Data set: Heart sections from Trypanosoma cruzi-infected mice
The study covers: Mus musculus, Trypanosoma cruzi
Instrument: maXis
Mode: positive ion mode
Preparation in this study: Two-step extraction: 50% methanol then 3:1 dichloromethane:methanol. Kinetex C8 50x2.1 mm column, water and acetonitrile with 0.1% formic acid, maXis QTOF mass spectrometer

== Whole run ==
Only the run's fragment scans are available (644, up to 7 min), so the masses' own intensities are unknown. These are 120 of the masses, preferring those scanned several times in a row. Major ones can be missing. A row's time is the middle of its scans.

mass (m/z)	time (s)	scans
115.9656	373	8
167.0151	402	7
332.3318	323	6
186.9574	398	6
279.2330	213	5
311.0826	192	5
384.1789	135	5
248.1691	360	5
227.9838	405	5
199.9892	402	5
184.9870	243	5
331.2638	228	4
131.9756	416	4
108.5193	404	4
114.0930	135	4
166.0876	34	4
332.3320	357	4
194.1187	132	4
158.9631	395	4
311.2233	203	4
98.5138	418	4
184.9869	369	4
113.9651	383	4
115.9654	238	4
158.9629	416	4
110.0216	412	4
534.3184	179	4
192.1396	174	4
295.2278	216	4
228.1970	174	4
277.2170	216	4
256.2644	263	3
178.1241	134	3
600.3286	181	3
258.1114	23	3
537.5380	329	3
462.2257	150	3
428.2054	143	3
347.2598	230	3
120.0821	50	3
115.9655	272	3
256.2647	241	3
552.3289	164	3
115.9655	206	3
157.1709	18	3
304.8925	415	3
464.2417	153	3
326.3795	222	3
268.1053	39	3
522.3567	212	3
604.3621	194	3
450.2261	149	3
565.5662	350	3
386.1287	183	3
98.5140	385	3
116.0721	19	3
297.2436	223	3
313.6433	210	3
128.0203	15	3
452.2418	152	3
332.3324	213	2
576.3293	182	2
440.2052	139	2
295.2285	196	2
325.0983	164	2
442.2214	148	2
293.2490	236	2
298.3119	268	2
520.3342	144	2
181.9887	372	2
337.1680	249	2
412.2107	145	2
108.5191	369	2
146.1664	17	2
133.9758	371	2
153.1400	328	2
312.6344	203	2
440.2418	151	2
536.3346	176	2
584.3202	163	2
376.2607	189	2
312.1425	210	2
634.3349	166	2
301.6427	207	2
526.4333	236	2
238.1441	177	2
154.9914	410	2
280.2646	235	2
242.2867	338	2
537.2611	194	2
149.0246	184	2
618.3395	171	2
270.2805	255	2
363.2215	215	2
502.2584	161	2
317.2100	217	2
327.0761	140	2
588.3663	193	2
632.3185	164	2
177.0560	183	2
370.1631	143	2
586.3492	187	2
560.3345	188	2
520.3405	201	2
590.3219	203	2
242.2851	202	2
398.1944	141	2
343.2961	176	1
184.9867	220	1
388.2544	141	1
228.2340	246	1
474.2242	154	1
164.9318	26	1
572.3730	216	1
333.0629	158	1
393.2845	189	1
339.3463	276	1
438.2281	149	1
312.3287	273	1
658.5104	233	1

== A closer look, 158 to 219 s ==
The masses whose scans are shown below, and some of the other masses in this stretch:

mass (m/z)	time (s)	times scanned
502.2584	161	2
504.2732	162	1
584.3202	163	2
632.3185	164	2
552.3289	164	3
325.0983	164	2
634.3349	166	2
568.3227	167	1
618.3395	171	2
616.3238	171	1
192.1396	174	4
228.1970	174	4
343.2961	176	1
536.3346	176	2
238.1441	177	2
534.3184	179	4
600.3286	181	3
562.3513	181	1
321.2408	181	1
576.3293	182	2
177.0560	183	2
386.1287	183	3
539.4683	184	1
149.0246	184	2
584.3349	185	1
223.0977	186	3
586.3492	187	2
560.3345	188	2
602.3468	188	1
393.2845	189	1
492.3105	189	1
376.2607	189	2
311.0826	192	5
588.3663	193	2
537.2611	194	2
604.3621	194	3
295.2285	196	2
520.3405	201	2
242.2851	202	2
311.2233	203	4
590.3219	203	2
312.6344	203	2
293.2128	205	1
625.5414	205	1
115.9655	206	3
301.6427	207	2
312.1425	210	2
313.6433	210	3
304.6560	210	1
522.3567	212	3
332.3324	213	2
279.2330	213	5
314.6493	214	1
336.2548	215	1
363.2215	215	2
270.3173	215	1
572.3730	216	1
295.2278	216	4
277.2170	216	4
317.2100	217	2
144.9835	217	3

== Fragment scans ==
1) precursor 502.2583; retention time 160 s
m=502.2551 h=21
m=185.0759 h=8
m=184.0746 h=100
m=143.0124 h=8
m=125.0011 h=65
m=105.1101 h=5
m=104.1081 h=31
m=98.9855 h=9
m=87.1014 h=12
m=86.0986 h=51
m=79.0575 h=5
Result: Best ion formula, uncertain: C24H41NO8P+. Class: Glycerophospholipids.
Peak formulas, by exact mass:
98.9855 H4O4P+
104.1081 C5H14NO+
125.0011 C2H6O4P+
502.2551 C24H41NO8P+ (precursor)

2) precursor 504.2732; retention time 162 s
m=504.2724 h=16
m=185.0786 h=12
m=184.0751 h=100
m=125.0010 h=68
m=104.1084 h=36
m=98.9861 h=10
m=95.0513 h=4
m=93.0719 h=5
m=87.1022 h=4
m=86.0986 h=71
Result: Best ion formula, uncertain: C24H43NO8P+. Class: Glycerophospholipids.
Peak formulas, by exact mass:
104.1084 C5H14NO+
125.0010 C2H6O4P+
504.2724 C24H43NO8P+ (precursor)

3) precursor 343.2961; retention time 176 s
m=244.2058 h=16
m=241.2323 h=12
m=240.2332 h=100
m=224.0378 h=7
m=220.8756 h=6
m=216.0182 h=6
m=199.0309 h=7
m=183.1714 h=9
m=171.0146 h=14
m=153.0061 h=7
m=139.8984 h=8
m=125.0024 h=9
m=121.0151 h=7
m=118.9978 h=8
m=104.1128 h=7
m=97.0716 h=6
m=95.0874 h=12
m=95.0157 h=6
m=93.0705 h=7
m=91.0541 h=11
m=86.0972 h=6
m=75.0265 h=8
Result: Ion formula C19H39N2O3+; adduct and structure open. Class: Carboxylic acids and derivatives.
Peak formulas, by exact mass:
86.0972 C5H12N+
91.0541 C7H7+
93.0705 C7H9+
240.2332 C15H30NO+
244.2058 C17H26N+

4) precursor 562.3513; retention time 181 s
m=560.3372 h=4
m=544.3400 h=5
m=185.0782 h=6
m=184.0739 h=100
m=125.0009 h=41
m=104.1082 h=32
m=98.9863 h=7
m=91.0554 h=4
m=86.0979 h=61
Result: Probably PC 20:2, C28H52NO8P, as [M+H]+.
Peak formulas, by exact mass:
86.0979 C5H12N+
91.0554 C7H7+
104.1082 C5H14NO+
125.0009 C2H6O4P+
184.0739 C5H15NO4P+
544.3400 C28H51NO7P+ (H2O lost)

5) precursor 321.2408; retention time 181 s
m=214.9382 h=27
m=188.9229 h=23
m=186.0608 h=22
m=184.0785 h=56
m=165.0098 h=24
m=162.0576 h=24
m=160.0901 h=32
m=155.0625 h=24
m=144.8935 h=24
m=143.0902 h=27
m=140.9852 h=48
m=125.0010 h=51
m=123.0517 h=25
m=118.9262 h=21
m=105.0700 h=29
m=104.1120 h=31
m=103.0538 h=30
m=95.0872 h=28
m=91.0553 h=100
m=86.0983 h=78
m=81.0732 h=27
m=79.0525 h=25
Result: Fragments with one fitting formula: 95.0872 C7H11+. No formula scored well. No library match.

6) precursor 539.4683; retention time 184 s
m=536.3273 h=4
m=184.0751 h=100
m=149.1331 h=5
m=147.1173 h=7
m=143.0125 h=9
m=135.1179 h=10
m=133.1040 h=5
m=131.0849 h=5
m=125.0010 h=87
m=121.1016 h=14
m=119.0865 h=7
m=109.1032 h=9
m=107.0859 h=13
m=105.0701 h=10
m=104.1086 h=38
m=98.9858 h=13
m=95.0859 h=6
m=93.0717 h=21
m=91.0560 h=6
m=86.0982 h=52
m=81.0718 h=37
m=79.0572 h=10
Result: Fragments with one fitting formula: 147.1173 C11H15+, 135.1179 C10H15+, 121.1016 C9H13+, 119.0865 C9H11+, 107.0859 C8H11+, 105.0701 C8H9+, 104.1086 C5H14NO+, 95.0859 C7H11+. Commonly read as 104.1086 (choline), though other structures fit. No formula scored well. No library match.

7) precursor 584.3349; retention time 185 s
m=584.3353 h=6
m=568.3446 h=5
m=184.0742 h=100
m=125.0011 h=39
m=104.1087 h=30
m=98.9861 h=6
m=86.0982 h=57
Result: Appears at about the same time as scan 4, and the two masses fit one molecule, C28H52NO8P, as [M+H]+ there and [M+Na]+ here. The ion is then C28H52NNaO8P+.
Peak formulas, by exact mass:
104.1087 C5H14NO+
584.3353 C28H52NNaO8P+ (precursor)

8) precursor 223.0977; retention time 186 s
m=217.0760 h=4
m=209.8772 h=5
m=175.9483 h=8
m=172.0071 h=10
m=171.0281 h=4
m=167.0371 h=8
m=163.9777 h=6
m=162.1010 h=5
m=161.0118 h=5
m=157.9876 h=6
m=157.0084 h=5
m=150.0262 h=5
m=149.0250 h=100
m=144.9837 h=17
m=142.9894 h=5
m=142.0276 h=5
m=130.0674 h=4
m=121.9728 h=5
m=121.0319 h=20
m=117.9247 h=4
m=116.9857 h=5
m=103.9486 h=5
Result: Likely formula C12H14O4 ([M+H]+, ion C12H15O4+). Class: Benzene and substituted derivatives.
Ranked candidates for C12H14O4 [M+H]+:
Monobutyl phthalate, CCCCOC(=O)c1ccccc1C(=O)O: 0.08
Diethyl phthalate, CCOC(=O)c1ccccc1C(=O)OCC: 0.06
other: 0.86
Peak formulas, by exact mass:
149.0250 C8H5O3+ (C4H10O lost)

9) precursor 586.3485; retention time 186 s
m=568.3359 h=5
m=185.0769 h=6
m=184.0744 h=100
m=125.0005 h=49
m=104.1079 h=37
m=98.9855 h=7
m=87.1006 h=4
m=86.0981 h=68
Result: Lipid PC 22:4 (C30H52NO8P, [M+H]+); chains and positions are not fixed.
Peak formulas, by exact mass:
86.0981 C5H12N+
98.9855 H4O4P+
104.1079 C5H14NO+
125.0005 C2H6O4P+
568.3359 C30H51NO7P+ (H2O lost)

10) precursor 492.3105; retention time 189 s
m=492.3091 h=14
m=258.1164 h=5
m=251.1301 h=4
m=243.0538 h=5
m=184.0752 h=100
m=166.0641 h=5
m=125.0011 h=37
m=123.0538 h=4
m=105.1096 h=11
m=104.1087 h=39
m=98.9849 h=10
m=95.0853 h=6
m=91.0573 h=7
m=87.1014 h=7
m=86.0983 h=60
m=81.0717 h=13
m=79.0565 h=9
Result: Likely formula C24H46NO7P ([M+H]+, ion C24H47NO7P+). Class: Glycerophospholipids.
Peak formulas, by exact mass:
95.0853 C7H11+
98.9849 H4O4P+
104.1087 C5H14NO+
125.0011 C2H6O4P+
492.3091 C24H47NO7P+ (precursor)

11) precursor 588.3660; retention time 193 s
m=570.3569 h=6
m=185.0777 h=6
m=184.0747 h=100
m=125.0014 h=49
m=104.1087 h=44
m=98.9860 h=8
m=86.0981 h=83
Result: Lipid PC 22:3 (C30H54NO8P, [M+H]+); chains and positions are not fixed.
Peak formulas, by exact mass:
86.0981 C5H12N+
104.1087 C5H14NO+
125.0014 C2H6O4P+
570.3569 C30H53NO7P+ (H2O lost)

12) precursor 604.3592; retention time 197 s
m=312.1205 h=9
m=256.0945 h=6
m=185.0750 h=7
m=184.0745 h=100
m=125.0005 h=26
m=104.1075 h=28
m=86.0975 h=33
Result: Ion formula C30H55NO9P+; adduct and structure open. Class: Glycerophospholipids.
Peak formulas, by exact mass:
86.0975 C5H12N+
104.1075 C5H14NO+
125.0005 C2H6O4P+

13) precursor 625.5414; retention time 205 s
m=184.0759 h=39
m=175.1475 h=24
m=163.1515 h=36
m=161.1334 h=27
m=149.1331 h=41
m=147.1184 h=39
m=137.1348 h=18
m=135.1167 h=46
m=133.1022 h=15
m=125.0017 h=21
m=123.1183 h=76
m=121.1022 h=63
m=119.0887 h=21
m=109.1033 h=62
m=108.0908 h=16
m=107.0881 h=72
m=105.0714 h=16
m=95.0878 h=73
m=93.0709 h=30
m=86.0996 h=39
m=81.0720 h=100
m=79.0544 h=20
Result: Fragments with one fitting formula: 161.1334 C12H17+, 149.1331 C11H17+, 133.1022 C10H13+, 123.1183 C9H15+, 121.1022 C9H13+, 93.0709 C7H9+. No formula scored well. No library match.

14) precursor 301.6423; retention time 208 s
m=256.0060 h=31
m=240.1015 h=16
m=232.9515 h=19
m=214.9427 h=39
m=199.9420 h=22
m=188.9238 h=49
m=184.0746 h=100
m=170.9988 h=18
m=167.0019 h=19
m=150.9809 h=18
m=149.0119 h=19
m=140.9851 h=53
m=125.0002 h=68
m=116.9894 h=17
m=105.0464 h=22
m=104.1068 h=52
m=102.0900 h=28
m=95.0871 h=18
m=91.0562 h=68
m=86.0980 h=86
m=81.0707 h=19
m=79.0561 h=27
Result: Fragments with one fitting formula: 95.0871 C7H11+, 86.0980 C5H12N+, 81.0707 C6H9+. No formula scored well. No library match.

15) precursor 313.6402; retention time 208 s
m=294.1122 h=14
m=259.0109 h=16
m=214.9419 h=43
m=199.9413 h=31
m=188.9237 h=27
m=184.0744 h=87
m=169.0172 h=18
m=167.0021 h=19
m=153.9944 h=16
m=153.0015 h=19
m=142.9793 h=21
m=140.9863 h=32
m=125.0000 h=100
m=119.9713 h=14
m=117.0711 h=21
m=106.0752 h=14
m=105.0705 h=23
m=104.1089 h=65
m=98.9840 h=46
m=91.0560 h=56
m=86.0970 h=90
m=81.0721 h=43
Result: Fragments with one fitting formula: 105.0705 C8H9+, 86.0970 C5H12N+. No formula scored well. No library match.

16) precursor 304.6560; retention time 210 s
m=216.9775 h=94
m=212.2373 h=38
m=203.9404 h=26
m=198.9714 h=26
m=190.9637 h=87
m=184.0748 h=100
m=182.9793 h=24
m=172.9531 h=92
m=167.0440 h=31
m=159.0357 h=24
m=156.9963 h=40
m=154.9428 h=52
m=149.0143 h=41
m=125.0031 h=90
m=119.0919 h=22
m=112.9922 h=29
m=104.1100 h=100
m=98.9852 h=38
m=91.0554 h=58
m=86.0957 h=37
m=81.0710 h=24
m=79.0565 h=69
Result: Fragments with one fitting formula: 86.0957 C5H12N+, 81.0710 C6H9+. No formula scored well. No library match.

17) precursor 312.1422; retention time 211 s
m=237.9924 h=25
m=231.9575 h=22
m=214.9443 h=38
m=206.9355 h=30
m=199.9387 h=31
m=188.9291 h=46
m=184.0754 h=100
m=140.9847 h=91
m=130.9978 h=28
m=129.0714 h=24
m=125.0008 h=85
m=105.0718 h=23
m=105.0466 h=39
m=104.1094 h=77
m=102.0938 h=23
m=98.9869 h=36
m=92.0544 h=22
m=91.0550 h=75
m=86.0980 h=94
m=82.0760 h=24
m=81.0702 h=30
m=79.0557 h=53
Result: Fragments with one fitting formula: 91.0550 C7H7+, 86.0980 C5H12N+, 81.0702 C6H9+, 79.0557 C6H7+. Commonly read as 91.0550 (benzyl or tropylium), though other structures fit. No formula scored well. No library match.

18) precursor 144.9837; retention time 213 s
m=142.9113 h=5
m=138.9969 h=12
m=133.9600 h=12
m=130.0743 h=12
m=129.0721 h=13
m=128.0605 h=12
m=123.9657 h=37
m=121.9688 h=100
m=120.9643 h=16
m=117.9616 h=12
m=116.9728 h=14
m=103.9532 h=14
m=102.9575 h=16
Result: Best ion formula, uncertain: C5H2N2NaS+. This scan alone may not settle the call. Some main peaks are unassigned, so the spectrum may be mixed.

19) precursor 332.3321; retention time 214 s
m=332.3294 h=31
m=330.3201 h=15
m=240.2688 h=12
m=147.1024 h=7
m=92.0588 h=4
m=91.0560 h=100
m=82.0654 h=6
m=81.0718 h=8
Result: Best ion formula, uncertain: C23H42N+. Some main peaks are unassigned, so the spectrum may be mixed.

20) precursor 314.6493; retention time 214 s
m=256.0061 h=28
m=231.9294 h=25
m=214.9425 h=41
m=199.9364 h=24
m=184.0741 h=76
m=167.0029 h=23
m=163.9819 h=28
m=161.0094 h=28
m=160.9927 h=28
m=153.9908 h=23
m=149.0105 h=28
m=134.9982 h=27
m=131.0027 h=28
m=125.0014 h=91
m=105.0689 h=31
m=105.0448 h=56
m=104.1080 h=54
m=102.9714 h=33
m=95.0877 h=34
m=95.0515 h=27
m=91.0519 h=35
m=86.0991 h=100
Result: Fragments with one fitting formula: 104.1080 C5H14NO+. Commonly read as 104.1080 (choline), though other structures fit. No formula scored well. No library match.

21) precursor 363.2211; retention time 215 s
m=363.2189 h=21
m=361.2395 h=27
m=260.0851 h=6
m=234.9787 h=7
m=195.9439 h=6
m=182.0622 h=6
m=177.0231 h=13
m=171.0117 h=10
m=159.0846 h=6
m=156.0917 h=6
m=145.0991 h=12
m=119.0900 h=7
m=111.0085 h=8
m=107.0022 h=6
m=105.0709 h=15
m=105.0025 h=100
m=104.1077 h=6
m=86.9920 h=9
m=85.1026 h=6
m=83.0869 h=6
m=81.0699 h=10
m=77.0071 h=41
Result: Best ion formula, uncertain: C18H35O5S+. This scan alone may not settle the call. Some main peaks are unassigned, so the spectrum may be mixed.

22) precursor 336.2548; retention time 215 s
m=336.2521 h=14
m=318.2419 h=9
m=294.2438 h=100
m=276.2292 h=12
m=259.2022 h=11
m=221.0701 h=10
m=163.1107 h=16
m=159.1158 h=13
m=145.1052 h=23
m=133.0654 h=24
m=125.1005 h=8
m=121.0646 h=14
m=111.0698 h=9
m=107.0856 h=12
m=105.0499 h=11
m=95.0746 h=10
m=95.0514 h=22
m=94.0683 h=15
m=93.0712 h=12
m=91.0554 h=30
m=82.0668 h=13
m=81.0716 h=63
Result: Ion formula C20H34NO3+; adduct and structure open.
Peak formulas, by exact mass:
81.0716 C6H9+
91.0554 C7H7+
93.0712 C7H9+
107.0856 C8H11+
121.0646 C8H9O+
133.0654 C9H9O+
159.1158 C12H15+
163.1107 C11H15O+
294.2438 C18H32NO2+ (C2H2O lost)
318.2419 C20H32NO2+ (H2O lost)
336.2521 C20H34NO3+ (precursor)

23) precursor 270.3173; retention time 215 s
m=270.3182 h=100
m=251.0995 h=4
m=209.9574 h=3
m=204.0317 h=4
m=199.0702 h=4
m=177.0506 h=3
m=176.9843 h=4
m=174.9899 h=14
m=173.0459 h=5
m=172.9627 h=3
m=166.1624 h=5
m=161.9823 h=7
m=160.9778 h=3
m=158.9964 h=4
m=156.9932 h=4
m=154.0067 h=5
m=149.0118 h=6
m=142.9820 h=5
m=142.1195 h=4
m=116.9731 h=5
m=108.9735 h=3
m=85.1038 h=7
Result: Best ion formula, uncertain: C18H40N+. This scan alone may not settle the call.

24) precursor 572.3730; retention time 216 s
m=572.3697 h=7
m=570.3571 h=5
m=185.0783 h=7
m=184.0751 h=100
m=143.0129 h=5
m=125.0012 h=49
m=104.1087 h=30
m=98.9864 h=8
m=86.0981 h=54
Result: Best ion formula, uncertain: C28H56NNaO7P+. This ion alone may not settle the call.
Peak formulas, by exact mass:
86.0981 C5H12N+
104.1087 C5H14NO+
572.3697 C28H56NNaO7P+ (precursor)

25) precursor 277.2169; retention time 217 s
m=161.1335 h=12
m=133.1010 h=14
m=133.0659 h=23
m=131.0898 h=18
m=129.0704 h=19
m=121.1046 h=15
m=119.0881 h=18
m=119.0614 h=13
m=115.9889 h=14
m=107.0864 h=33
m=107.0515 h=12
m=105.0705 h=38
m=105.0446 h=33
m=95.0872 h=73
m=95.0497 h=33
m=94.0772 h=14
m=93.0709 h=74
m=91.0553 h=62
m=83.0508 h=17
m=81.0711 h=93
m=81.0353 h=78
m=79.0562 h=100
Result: Ion formula C18H29O2+; adduct and structure open.
Peak formulas, by exact mass:
81.0711 C6H9+
83.0508 C5H7O+
91.0553 C7H7+
93.0709 C7H9+
95.0497 C6H7O+
95.0872 C7H11+
105.0705 C8H9+
107.0864 C8H11+
129.0704 C10H9+
133.0659 C9H9O+
133.1010 C10H13+
161.1335 C12H17+

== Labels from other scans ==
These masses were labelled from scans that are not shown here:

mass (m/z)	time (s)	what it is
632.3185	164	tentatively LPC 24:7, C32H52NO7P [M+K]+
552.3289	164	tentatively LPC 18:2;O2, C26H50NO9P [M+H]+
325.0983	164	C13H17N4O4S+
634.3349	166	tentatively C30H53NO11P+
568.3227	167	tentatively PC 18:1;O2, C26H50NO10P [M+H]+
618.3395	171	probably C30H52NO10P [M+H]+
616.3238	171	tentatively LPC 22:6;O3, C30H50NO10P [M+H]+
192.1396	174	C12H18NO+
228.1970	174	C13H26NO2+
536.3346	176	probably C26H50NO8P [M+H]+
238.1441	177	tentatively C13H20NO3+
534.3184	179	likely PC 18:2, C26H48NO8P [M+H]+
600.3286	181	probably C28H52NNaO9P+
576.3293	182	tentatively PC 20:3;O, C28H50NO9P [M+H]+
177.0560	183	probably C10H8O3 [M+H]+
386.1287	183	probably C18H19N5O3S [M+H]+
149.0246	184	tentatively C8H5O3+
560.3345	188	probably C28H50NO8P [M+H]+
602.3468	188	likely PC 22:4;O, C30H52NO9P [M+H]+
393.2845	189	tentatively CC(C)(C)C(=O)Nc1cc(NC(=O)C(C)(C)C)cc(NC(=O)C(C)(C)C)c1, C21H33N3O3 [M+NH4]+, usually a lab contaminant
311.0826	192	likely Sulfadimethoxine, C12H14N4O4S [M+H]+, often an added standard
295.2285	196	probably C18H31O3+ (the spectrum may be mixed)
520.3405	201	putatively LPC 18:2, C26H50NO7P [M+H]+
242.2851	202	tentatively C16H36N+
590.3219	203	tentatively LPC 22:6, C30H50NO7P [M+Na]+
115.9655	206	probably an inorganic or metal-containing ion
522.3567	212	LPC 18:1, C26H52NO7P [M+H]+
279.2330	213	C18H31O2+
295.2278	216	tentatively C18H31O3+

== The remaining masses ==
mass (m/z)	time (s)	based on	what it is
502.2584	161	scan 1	tentatively C24H41NO8P+
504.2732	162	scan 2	tentatively C24H43NO8P+
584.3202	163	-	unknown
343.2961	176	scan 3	C19H39N2O3+
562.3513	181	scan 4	likely PC 20:2, C28H52NO8P [M+H]+
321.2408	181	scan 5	unknown
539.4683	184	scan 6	unknown
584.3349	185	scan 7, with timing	probably [M+Na]+ of the molecule that gives 562.3513 (likely PC 20:2)
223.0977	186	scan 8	probably C12H14O4 [M+H]+
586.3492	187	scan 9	PC 22:4, C30H52NO8P [M+H]+
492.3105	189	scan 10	probably C24H46NO7P [M+H]+
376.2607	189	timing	probably [M+H]+ of the molecule that gives 393.2845 (C21H33N3O3), usually a lab contaminant
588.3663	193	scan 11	PC 22:3, C30H54NO8P [M+H]+
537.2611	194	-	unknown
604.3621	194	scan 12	C30H55NO9P+
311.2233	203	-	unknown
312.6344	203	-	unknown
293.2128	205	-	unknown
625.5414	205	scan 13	unknown
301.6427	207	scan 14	unknown
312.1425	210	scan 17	unknown
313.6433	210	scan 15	unknown
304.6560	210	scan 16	unknown
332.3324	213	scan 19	tentatively C23H42N+ (the spectrum may be mixed)
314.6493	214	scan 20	unknown
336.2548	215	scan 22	C20H34NO3+
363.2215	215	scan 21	tentatively C18H35O5S+ (the spectrum may be mixed)
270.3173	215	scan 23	tentatively C18H40N+
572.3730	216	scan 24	tentatively C28H56NNaO7P+
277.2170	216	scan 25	C18H29O2+
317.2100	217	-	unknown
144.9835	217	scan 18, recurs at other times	tentatively C5H2N2NaS+ (the spectrum may be mixed) (perhaps background, or a peak's tail)

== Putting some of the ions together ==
- At 181 s, 2 masses probably come from one molecule, likely PC 20:2 (C28H52NO8P): 562.3513 [M+H]+ and 584.3349 [M+Na]+.
- At 189 s, 2 masses probably come from one molecule, tentatively CC(C)(C)C(=O)Nc1cc(NC(=O)C(C)(C)C)cc(NC(=O)C(C)(C)C)c1 (C21H33N3O3), usually a lab contaminant: 393.2845 [M+NH4]+ and 376.2607 [M+H]+.